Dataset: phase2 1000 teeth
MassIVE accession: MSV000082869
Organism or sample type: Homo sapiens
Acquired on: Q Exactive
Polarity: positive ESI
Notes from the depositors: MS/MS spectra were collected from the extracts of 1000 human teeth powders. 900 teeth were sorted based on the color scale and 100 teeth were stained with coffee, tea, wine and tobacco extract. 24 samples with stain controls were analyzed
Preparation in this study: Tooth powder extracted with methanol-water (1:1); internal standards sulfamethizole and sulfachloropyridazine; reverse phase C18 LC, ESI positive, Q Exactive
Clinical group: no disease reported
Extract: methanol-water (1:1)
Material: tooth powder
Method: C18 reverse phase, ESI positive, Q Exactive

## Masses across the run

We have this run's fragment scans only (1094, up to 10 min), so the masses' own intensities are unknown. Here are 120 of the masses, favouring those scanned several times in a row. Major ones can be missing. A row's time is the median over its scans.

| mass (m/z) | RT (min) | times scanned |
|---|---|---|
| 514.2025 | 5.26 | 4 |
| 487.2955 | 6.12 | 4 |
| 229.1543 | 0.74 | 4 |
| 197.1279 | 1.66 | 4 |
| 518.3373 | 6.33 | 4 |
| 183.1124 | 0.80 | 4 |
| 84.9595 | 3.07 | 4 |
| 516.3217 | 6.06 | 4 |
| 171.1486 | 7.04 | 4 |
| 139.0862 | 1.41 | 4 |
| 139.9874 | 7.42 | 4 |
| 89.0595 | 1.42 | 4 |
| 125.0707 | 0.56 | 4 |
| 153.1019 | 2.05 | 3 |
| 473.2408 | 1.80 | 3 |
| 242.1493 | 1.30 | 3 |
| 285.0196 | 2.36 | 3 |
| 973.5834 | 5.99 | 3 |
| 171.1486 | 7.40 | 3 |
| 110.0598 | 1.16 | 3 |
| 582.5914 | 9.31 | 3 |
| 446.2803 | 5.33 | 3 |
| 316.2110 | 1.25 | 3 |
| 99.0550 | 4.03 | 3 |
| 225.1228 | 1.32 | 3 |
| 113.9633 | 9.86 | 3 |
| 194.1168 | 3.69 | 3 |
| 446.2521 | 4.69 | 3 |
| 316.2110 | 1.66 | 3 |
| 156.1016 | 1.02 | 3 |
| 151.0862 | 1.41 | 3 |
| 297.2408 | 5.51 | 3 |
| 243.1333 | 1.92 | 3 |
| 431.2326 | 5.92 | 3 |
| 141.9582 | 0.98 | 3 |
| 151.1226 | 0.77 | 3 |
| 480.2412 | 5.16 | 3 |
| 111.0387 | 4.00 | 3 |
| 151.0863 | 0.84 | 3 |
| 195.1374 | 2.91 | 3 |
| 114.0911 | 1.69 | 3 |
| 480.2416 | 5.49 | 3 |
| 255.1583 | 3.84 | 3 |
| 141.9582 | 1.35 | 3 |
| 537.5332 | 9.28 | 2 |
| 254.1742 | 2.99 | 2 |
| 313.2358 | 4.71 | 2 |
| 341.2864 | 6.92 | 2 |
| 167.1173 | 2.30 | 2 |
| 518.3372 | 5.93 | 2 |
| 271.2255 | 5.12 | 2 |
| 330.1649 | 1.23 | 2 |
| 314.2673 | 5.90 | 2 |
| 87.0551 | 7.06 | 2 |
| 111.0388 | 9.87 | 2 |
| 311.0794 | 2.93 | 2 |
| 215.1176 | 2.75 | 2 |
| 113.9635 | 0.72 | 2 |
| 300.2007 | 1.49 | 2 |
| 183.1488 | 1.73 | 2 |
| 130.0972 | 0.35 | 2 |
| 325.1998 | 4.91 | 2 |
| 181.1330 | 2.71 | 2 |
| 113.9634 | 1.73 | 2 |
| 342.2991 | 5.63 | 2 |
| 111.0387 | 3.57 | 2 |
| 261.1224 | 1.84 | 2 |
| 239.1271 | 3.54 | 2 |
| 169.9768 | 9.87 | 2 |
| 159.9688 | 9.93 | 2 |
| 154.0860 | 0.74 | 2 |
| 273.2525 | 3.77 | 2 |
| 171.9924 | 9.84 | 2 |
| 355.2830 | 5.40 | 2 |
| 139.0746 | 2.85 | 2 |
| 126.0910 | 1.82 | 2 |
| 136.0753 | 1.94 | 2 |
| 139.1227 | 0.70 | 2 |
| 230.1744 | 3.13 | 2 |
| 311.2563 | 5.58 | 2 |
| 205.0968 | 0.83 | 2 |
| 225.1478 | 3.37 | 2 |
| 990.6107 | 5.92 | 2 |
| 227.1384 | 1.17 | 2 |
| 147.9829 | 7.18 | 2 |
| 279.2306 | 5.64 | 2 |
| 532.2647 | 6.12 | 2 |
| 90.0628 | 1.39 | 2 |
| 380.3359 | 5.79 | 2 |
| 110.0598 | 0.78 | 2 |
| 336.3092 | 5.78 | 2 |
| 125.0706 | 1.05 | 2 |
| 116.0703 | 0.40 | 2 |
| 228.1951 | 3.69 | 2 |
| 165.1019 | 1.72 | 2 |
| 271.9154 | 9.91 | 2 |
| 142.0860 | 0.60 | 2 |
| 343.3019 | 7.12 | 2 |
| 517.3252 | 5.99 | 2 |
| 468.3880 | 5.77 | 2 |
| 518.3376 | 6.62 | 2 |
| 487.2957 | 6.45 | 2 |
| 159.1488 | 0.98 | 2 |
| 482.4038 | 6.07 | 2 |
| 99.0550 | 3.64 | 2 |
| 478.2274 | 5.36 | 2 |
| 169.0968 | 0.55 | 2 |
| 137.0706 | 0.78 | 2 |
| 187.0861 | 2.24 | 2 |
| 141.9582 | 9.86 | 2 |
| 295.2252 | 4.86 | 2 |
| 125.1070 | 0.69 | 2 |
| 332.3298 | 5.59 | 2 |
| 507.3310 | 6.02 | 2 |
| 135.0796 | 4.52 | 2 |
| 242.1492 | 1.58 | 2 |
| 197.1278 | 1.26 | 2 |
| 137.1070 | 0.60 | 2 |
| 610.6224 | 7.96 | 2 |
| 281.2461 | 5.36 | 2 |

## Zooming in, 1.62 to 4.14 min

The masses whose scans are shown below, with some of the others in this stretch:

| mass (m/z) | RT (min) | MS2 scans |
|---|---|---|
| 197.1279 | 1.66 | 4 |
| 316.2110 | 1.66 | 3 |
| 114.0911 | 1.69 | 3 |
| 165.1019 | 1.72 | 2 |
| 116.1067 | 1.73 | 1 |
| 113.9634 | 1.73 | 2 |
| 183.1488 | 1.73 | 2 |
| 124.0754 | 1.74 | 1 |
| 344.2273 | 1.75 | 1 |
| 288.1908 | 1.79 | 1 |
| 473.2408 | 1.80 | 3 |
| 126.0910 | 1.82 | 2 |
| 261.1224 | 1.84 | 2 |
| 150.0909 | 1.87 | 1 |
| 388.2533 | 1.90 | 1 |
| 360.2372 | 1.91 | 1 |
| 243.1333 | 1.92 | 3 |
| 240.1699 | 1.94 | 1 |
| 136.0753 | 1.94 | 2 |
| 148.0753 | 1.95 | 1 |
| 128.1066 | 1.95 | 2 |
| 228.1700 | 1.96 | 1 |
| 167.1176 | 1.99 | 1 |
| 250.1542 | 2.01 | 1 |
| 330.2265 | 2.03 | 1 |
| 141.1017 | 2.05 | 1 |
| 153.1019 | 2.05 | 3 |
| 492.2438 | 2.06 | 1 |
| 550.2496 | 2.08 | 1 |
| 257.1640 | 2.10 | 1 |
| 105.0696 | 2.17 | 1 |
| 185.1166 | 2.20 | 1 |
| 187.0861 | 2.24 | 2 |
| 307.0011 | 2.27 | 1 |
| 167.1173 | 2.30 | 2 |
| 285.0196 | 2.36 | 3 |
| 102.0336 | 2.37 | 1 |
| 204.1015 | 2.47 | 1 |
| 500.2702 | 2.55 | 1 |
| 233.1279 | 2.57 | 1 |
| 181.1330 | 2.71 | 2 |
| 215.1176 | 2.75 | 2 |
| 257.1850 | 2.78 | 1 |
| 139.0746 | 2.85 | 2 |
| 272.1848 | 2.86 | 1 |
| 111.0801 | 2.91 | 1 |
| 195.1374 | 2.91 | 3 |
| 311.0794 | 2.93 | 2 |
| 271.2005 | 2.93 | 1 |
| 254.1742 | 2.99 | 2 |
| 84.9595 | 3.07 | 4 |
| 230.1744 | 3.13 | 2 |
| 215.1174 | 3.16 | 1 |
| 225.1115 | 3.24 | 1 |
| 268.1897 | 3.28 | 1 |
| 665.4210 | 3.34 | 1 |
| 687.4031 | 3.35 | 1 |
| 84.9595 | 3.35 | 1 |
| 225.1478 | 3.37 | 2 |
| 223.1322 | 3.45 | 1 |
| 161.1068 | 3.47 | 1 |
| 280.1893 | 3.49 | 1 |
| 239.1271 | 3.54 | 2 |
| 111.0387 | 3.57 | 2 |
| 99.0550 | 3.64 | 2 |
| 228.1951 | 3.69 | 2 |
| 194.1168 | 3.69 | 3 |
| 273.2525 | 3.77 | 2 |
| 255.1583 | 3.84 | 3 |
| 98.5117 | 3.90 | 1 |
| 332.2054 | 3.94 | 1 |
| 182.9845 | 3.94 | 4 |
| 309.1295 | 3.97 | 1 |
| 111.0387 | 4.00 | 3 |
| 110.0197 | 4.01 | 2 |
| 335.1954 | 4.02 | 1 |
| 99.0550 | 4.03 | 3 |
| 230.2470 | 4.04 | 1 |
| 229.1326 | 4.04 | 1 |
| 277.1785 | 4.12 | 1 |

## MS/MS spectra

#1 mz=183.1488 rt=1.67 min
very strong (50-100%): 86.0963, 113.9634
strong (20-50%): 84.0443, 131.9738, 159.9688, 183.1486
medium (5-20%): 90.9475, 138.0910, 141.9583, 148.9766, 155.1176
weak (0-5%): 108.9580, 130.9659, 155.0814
C10H19N2O+; most likely C10H18N2O as [M+H]+. No structure assigned. Estimated probability 0.93.
Peaks: 183.1486 C10H19N2O+ precursor; 155.1176 C8H15N2O+; 138.0910 C8H12NO+; 86.0963 C5H12N+; 84.0443 C4H6NO+
Chance of each structure for C10H18N2O [M+H]+: 23% C=CC=CC(=O)NCCCCCN; 77% none of these

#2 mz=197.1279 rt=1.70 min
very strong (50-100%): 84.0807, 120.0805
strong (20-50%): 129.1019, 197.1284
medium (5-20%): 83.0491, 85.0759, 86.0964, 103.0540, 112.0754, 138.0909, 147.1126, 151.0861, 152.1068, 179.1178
Ion formula C10H17N2O2+; adduct and structure open. Estimated probability 0.98.
Peaks: 197.1284 C10H17N2O2+ precursor; 179.1178 C10H15N2O+; 152.1068 C9H14NO+; 151.0861 C8H11N2O+; 147.1126 C6H15N2O2+; 138.0909 C8H12NO+; 129.1019 C6H13N2O+; 120.0805 C8H10N+; 112.0754 C6H10NO+; 103.0540 C8H7+; 86.0964 C5H12N+; 85.0759 C4H9N2+; 84.0807 C5H10N+; 83.0491 C5H7O+

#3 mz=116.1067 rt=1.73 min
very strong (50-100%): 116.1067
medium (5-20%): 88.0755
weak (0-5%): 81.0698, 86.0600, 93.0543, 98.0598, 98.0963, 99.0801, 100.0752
Ion formula C6H14NO+; adduct and structure open. Estimated probability 1.00.
Peaks: 116.1067 C6H14NO+ precursor; 100.0752 C5H10NO+; 99.0801 C6H11O+; 98.0963 C6H12N+; 88.0755 C4H10NO+; 86.0600 C4H8NO+; 81.0698 C6H9+

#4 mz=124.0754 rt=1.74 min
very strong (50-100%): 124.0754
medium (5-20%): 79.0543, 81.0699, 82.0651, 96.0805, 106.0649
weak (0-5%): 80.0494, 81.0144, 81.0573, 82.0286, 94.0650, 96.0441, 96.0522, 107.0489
Ion formula C7H10NO+; adduct and structure open. Estimated probability 0.99.
Peaks: 124.0754 C7H10NO+ precursor; 107.0489 C7H7O+; 106.0649 C7H8N+; 96.0805 C6H10N+; 96.0441 C5H6NO+; 94.0650 C6H8N+; 82.0651 C5H8N+; 82.0286 C4H4NO+; 81.0699 C6H9+; 80.0494 C5H6N+; 79.0543 C6H7+

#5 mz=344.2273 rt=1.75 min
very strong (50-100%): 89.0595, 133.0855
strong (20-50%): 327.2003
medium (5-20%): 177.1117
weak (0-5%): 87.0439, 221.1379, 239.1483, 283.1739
Best structure, with high confidence: heptaethylene glycol, OCCOCCOCCOCCOCCOCCOCCO (C14H30O8, [M+NH4]+). Estimated probability 0.96.
Peaks: 327.2003 C14H31O8+; 283.1739 C12H27O7+ (*OCCOCCOCCOCCOCCOCCO); 177.1117 C8H17O4+ (*CCOCCOCCOCCO); 133.0855 C6H13O3+ (*CCOCCOCCO); 89.0595 C4H9O2+ (*CCOCCO)
Chance of each structure for C14H30O8 [M+NH4]+: 96% heptaethylene glycol, OCCOCCOCCOCCOCCOCCOCCO; 4% none of these

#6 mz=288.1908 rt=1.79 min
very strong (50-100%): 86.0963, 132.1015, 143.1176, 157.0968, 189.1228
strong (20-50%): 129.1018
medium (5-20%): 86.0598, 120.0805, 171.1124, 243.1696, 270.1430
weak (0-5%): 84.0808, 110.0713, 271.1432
C13H26N3O4+; most likely C13H25N3O4 as [M+H]+. No structure assigned. Estimated probability 1.00.
Peaks: 243.1696 C12H23N2O3+; 189.1228 C8H17N2O3+; 171.1124 C8H15N2O2+; 157.0968 C7H13N2O2+; 143.1176 C7H15N2O+; 132.1015 C6H14NO2+; 129.1018 C6H13N2O+; 120.0805 C8H10N+; 110.0713 C5H8N3+; 86.0963 C5H12N+; 86.0598 C4H8NO+
Chance of each structure for C13H25N3O4 [M+H]+: 23% Val-Gly-Leu, CC(C)CC(NC(=O)CNC(=O)C(N)C(C)C)C(=O)O; 16% Val-Gly-Ile, CCC(C)C(NC(=O)CNC(=O)C(N)C(C)C)C(=O)O; 61% none of these

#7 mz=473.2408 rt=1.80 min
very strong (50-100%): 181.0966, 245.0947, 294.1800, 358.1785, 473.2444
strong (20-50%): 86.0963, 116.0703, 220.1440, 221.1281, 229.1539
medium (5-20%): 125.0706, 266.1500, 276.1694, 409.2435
C21H37N4O6S+; most likely C21H36N4O6S as [M+H]+. No structure assigned. Estimated probability 0.97. Likely class: Polypeptides.
Peaks: 473.2444 C21H37N4O6S+ precursor; 409.2435 C20H33N4O5+; 358.1785 C16H28N3O4S+; 294.1800 C15H24N3O3+; 276.1694 C15H22N3O2+; 266.1500 C13H20N3O3+; 229.1539 C11H21N2O3+; 221.1281 C12H17N2O2+; 220.1440 C12H18N3O+; 181.0966 C9H13N2O2+; 125.0706 C6H9N2O+; 116.0703 C5H10NO2+; 86.0963 C5H12N+
Chance of each structure for C21H36N4O6S [M+H]+: 15% CC(C)CC(NC(=O)C1CCCN1C(=O)C(N)CCS(C)=O)C(=O)N1CCCC1C(=O)O (in silico); 5% CCC(C)C(NC(=O)C1CCCN1C(=O)C(N)CCS(C)=O)C(=O)N1CCCC1C(=O)O (in silico); 80% none of these

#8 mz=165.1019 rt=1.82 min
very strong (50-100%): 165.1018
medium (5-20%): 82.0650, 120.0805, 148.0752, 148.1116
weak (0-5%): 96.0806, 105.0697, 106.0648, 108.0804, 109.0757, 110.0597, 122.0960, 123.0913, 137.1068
Ion formula C9H13N2O+; adduct and structure open. Estimated probability 0.93.
Peaks: 165.1018 C9H13N2O+ precursor; 148.0752 C9H10NO+; 137.1068 C8H13N2+; 123.0913 C7H11N2+; 122.0960 C8H12N+; 120.0805 C8H10N+; 110.0597 C6H8NO+; 109.0757 C6H9N2+; 108.0804 C7H10N+; 106.0648 C7H8N+; 105.0697 C8H9+; 96.0806 C6H10N+; 82.0650 C5H8N+

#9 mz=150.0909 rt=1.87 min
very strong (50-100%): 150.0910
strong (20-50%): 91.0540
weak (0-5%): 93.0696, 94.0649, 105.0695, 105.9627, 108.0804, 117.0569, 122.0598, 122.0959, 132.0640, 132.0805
Ion formula C9H12NO+; adduct and structure open. Estimated probability 1.00. Likely class: Benzene and substituted derivatives.
Peaks: 150.0910 C9H12NO+ precursor; 132.0805 C9H10N+; 122.0959 C8H12N+; 91.0540 C7H7+

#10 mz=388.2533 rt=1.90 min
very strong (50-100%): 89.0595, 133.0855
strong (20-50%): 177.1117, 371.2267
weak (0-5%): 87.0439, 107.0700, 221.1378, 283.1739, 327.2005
Best structure, with high confidence: Octaethylene glycol, OCCOCCOCCOCCOCCOCCOCCOCCO (C16H34O9, [M+NH4]+). Estimated probability 0.91.
Peaks: 371.2267 C16H35O9+; 283.1739 C12H27O7+ (*OCCOCCOCCOCCOCCOCCO); 177.1117 C8H17O4+ (*CCOCCOCCOCCO); 133.0855 C6H13O3+ (*CCOCCOCCO); 89.0595 C4H9O2+ (*CCOCCO)
Chance of each structure for C16H34O9 [M+NH4]+: 91% Octaethylene glycol, OCCOCCOCCOCCOCCOCCOCCOCCO; 9% none of these

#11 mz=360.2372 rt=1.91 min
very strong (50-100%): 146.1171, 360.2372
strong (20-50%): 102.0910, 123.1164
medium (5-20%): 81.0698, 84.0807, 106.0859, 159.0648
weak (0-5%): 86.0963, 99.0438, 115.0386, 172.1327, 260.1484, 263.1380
C18H34NO6+; most likely C18H33NO6 as [M+H]+. No structure assigned. Estimated probability 0.99.
Peaks: 360.2372 C18H34NO6+ precursor; 172.1327 C9H18NO2+; 159.0648 C7H11O4+; 146.1171 C7H16NO2+; 123.1164 C9H15+; 115.0386 C5H7O3+; 106.0859 C4H12NO2+; 102.0910 C5H12NO+; 99.0438 C5H7O2+; 86.0963 C5H12N+; 84.0807 C5H10N+; 81.0698 C6H9+
Chance of each structure for C18H33NO6 [M+H]+: 4% COC(=O)CCC(=O)OC1CC(C)(C)N(OCC(C)(C)O)C(C)(C)C1; 3% CC(C)(O)CON1C(C)(C)CC(OC(=O)CCCC(=O)O)CC1(C)C; 3% CC1(C)CC(O)CC(C)(C)N1CCOCCOC(=O)CCCC(=O)O (in silico); 90% none of these

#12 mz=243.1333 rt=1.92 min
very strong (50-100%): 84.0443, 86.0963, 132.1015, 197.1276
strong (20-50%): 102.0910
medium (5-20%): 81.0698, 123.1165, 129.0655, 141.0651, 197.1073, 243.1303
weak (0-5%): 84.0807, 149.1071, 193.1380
Ion formula C11H19N2O4+; adduct and structure open. Estimated probability 1.00.
Peaks: 197.1276 C10H17N2O2+; 141.0651 C6H9N2O2+; 132.1015 C6H14NO2+; 129.0655 C5H9N2O2+; 123.1165 C9H15+; 102.0910 C5H12NO+; 86.0963 C5H12N+; 84.0443 C4H6NO+; 81.0698 C6H9+
Chance of each structure: 22% Pyroglutamylleucine, CC(C)CC(NC(=O)C1CCC(=O)N1)C(=O)O as [M+H]+; 11% CC(C)CC1NC(=O)C(CCC(=O)O)NC1=O as [M+H]+; 6% Glu-Leu, CC(C)CC(NC(=O)C(N)CCC(=O)O)C(=O)O as [M+H-H2O]+; 4% PyroglutamylIsoleucine, CCC(C)C(NC(=O)C1CCC(=O)N1)C(=O)O as [M+H]+; 57% none of these

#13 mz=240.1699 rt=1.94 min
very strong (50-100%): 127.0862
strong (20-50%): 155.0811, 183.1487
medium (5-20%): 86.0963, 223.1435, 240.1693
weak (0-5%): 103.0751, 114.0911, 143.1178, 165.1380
Ion formula C12H22N3O2+; adduct and structure open. Estimated probability 0.96.
Peaks: 240.1693 C12H22N3O2+ precursor; 223.1435 C12H19N2O2+; 183.1487 C10H19N2O+; 155.0811 C7H11N2O2+; 127.0862 C6H11N2O+; 86.0963 C5H12N+

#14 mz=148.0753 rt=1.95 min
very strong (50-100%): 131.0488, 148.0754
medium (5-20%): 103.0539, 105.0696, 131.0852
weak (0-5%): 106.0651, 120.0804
Ion formula C9H10NO+; adduct and structure open. Estimated probability 1.00. Likely class: Cinnamic acids and derivatives.
Peaks: 148.0754 C9H10NO+ precursor; 131.0488 C9H7O+; 105.0696 C8H9+; 103.0539 C8H7+

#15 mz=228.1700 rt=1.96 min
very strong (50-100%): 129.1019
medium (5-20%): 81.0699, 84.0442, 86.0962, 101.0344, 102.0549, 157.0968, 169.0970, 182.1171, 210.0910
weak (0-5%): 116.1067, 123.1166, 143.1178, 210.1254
Ion formula probably C11H22N3O2+. Estimated probability 0.51.
Peaks: 182.1171 C10H16NO2+; 169.0970 C8H13N2O2+; 157.0968 C7H13N2O2+; 143.1178 C7H15N2O+; 129.1019 C6H13N2O+; 102.0549 C4H8NO2+; 101.0344 C3H5N2O2+; 86.0962 C5H12N+; 84.0442 C4H6NO+; 81.0699 C6H9+

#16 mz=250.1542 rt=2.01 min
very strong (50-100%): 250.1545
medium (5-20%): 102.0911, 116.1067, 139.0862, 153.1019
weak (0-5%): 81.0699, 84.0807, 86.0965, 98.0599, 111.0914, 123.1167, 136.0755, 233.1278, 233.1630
C13H20N3O2+; most likely C13H19N3O2 as [M+H]+. No structure assigned. Estimated probability 0.93.
Peaks: 250.1545 C13H20N3O2+ precursor; 233.1278 C13H17N2O2+; 153.1019 C8H13N2O+; 139.0862 C7H11N2O+; 136.0755 C8H10NO+; 123.1167 C9H15+; 116.1067 C6H14NO+; 111.0914 C6H11N2+; 102.0911 C5H12NO+; 98.0599 C5H8NO+; 86.0965 C5H12N+; 84.0807 C5H10N+; 81.0699 C6H9+

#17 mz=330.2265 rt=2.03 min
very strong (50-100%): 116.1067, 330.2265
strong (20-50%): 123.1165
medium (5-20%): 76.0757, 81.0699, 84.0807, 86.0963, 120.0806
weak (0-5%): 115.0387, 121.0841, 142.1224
C17H32NO5+; most likely C17H31NO5 as [M+H]+. No structure assigned. Estimated probability 0.96. Likely class: Fatty Acyls.
Peaks: 330.2265 C17H32NO5+ precursor; 142.1224 C8H16NO+; 123.1165 C9H15+; 120.0806 C8H10N+; 116.1067 C6H14NO+; 115.0387 C5H7O3+; 86.0963 C5H12N+; 84.0807 C5H10N+; 81.0699 C6H9+; 76.0757 C3H10NO+
Chance of each structure for C17H31NO5 [M+H]+: 9% COCCN1C(C)(C)CC(OC(=O)CCCC(=O)O)CC1(C)C (in silico); 6% COCCN1C(C)(C)CC(OC(=O)CCC(=O)OC)CC1(C)C (in silico); 85% none of these

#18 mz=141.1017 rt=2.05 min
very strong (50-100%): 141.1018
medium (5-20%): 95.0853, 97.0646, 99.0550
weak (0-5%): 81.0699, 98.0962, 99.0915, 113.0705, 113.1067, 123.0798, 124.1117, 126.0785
C7H13N2O+; most likely C7H12N2O as [M+H]+. No structure assigned. Estimated probability 0.98.
Peaks: 141.1018 C7H13N2O+ precursor; 113.0705 C5H9N2O+; 99.0915 C5H11N2+; 99.0550 C4H7N2O+; 98.0962 C6H12N+; 97.0646 C6H9O+; 81.0699 C6H9+
Chance of each structure for C7H12N2O [M+H]+: 14% 3-(Tert-butyl)-4,5-dihydro-1H-pyrazol-5-one, CC(C)(C)C1=NNC(=O)C1; 3% 3-butyl-1,4-dihydropyrazol-5-one, CCCCC1=NNC(=O)C1; 3% 5-(2-methylpropyl)-1,2-dihydropyrazol-3-one, CC(C)Cc1cc(=O)[nH][nH]1; 80% none of these

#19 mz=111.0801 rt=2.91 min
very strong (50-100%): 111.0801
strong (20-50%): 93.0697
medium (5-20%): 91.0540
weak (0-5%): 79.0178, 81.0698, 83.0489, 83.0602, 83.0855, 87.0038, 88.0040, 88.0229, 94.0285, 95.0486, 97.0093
C7H11O+; most likely C7H10O as [M+H]+. No structure assigned. Estimated probability 0.97.
Peaks: 111.0801 C7H11O+ precursor; 95.0486 C6H7O+; 93.0697 C7H9+; 83.0855 C6H11+; 83.0489 C5H7O+; 81.0698 C6H9+
Chance of each structure for C7H10O [M+H]+: 15% 3-methyl-2-cyclohexen-1-one, CC1=CC(=O)CCC1; 7% Norcamphor, O=C1CC2CCC1C2; 3% 1-(cyclopenten-1-yl)ethanone, CC(=O)C1=CCCC1; 75% none of these

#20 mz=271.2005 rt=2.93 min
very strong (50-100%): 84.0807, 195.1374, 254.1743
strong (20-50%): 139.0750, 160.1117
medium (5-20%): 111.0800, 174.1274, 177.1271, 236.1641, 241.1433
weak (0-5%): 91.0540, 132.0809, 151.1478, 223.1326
Ion formula C14H27N2O3+; adduct and structure open. Estimated probability 0.93.
Peaks: 254.1743 C14H24NO3+; 236.1641 C14H22NO2+; 195.1374 C12H19O2+; 177.1271 C12H17O+; 174.1274 C12H16N+; 160.1117 C11H14N+; 151.1478 C11H19+; 139.0750 C8H11O2+; 132.0809 C9H10N+; 111.0800 C7H11O+; 91.0540 C7H7+; 84.0807 C5H10N+

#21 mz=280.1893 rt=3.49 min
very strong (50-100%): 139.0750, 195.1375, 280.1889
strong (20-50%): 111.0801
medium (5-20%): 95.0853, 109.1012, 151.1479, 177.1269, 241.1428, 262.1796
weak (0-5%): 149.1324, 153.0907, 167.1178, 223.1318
Ion formula C16H26NO3+; adduct and structure open. Estimated probability 1.00.
Peaks: 280.1889 C16H26NO3+ precursor; 262.1796 C16H24NO2+; 223.1318 C13H19O3+; 195.1375 C12H19O2+; 177.1269 C12H17O+; 151.1479 C11H19+; 149.1324 C11H17+; 139.0750 C8H11O2+; 111.0801 C7H11O+; 109.1012 C8H13+; 95.0853 C7H11+

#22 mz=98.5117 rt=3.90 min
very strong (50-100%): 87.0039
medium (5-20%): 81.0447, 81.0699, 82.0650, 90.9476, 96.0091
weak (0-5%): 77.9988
Unknown.

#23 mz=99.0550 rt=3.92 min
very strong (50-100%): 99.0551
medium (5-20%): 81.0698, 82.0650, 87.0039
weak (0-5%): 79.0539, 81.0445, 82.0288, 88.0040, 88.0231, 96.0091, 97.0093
C4H7N2O+; most likely C4H6N2O as [M+H]+. No structure assigned.

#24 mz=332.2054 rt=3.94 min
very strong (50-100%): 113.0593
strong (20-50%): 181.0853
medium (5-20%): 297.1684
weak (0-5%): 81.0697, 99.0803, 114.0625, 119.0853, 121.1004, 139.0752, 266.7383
Ion formula probably C16H30NO6+. Estimated probability 0.52.
Peaks: 297.1684 C16H25O5+; 181.0853 C10H13O3+; 113.0593 C6H9O2+; 99.0803 C6H11O+

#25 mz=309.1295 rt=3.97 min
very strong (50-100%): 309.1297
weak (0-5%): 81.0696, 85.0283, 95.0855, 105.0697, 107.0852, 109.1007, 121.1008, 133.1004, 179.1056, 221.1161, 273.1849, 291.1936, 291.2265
C14H22NaO6+; most likely C14H22O6 as [M+Na]+. No structure assigned. This ion alone may not settle the call. Estimated probability 0.76.
Peaks: 309.1297 C14H22NaO6+ precursor; 221.1161 C13H17O3+; 179.1056 C11H15O2+; 133.1004 C10H13+; 121.1008 C9H13+; 109.1007 C8H13+; 107.0852 C8H11+; 105.0697 C8H9+; 95.0855 C7H11+; 85.0283 C4H5O2+; 81.0696 C6H9+

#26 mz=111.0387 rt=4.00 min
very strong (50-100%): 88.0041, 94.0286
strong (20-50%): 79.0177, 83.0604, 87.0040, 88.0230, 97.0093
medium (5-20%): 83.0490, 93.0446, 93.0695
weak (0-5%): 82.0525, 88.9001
No confident match or formula.

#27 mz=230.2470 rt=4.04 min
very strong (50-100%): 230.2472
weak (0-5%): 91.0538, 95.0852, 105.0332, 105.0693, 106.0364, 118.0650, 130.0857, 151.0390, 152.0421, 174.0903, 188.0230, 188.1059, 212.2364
Ion formula C14H32NO+; adduct and structure open. This scan alone may not settle the call.

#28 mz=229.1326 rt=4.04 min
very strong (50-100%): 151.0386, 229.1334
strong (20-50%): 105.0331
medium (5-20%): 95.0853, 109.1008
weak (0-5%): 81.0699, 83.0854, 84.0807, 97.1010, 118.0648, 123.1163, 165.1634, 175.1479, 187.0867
Ion formula C14H17N2O+; adduct and structure open.

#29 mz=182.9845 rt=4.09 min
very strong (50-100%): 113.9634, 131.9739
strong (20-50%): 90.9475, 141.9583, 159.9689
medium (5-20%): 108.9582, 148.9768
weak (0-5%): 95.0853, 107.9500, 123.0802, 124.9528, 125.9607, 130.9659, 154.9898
Reads as iron adduct ion (FeC5H7N2O2+). This scan alone may not settle the call. Estimated probability 0.89.

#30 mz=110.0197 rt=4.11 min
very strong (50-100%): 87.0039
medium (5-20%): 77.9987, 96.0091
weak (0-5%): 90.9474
Likely inorganic or metal-containing ion. This scan alone may not settle the call. Estimated probability 0.90.

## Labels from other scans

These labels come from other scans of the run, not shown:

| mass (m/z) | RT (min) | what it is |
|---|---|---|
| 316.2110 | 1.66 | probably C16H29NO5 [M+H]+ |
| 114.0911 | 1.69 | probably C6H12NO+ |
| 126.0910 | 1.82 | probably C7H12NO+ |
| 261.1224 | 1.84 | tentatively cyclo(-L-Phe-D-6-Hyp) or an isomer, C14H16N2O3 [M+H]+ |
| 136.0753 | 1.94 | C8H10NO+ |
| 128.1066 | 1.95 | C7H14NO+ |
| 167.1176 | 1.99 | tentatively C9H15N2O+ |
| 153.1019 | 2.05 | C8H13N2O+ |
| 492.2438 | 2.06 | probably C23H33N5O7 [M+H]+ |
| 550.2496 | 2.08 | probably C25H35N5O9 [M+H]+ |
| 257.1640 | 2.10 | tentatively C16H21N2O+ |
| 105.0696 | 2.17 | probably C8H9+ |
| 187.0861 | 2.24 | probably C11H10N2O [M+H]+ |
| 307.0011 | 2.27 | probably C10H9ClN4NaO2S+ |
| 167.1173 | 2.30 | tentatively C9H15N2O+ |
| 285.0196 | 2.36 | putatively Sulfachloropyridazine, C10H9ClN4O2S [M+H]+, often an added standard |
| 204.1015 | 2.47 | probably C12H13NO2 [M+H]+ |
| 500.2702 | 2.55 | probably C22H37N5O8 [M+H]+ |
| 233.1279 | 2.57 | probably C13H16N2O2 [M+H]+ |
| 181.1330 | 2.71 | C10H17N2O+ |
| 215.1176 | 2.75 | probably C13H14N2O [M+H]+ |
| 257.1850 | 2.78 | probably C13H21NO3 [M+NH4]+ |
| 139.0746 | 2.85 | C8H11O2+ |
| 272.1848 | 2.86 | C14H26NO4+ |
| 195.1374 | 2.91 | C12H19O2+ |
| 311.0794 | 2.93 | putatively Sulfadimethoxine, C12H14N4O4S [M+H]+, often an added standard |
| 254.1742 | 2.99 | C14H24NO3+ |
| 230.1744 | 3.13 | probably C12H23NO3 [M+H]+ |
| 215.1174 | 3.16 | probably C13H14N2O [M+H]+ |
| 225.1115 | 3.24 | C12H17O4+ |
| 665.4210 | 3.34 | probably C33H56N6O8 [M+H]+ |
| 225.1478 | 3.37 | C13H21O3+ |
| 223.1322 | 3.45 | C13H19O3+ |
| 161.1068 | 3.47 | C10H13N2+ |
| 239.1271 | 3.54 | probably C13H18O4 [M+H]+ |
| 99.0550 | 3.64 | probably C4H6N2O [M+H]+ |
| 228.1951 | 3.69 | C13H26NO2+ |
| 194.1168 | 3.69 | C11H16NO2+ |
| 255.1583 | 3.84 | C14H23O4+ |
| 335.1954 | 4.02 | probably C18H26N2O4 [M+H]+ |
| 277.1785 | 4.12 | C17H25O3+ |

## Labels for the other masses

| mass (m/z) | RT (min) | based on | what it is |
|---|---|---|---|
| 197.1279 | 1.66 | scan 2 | C10H17N2O2+ |
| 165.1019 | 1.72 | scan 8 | C9H13N2O+ |
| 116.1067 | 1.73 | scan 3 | C6H14NO+ |
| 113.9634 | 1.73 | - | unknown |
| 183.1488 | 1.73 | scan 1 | probably C10H18N2O [M+H]+ |
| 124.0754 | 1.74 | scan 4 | C7H10NO+ |
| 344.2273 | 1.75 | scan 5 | heptaethylene glycol, C14H30O8 [M+NH4]+, usually a lab contaminant |
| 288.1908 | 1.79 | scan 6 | probably C13H25N3O4 [M+H]+ |
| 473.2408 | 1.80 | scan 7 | probably C21H36N4O6S [M+H]+ |
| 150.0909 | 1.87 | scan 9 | C9H12NO+ |
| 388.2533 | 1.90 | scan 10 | Octaethylene glycol, C16H34O9 [M+NH4]+, usually a lab contaminant |
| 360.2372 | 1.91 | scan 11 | probably C18H33NO6 [M+H]+ |
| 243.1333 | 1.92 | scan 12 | C11H19N2O4+ |
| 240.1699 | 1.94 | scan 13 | C12H22N3O2+ |
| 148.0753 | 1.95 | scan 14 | C9H10NO+ |
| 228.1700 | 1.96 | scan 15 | tentatively C11H22N3O2+ |
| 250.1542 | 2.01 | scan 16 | probably C13H19N3O2 [M+H]+ |
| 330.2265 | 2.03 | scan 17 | probably C17H31NO5 [M+H]+ |
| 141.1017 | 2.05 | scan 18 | probably C7H12N2O [M+H]+ |
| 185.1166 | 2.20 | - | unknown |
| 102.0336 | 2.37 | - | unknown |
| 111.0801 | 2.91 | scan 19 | probably C7H10O [M+H]+ |
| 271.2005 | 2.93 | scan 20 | C14H27N2O3+ |
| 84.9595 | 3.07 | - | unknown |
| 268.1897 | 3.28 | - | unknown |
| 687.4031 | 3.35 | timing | probably [M+Na]+ of the molecule that gives 665.4210 (C33H56N6O8) |
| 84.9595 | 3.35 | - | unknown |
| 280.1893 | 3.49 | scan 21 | C16H26NO3+ |
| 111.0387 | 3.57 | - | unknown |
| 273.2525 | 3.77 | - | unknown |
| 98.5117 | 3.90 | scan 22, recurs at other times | unknown (perhaps background, or a peak's tail) |
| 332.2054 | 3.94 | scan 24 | tentatively C16H30NO6+ |
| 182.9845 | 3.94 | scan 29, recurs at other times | probably an iron adduct ion (perhaps background, or a peak's tail) |
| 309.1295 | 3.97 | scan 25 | probably C14H22O6 [M+Na]+ |
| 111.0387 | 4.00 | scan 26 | unknown |
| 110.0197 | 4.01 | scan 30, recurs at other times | probably an inorganic or metal-containing ion (perhaps background, or a peak's tail) |
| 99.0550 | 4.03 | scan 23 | probably C4H6N2O [M+H]+ |
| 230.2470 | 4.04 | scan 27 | probably C14H32NO+ |
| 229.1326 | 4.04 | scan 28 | probably C14H17N2O+ |

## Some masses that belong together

- At 3.34 min, 2 masses probably come from one molecule, C33H56N6O8: 665.4210 [M+H]+ and 687.4031 [M+Na]+.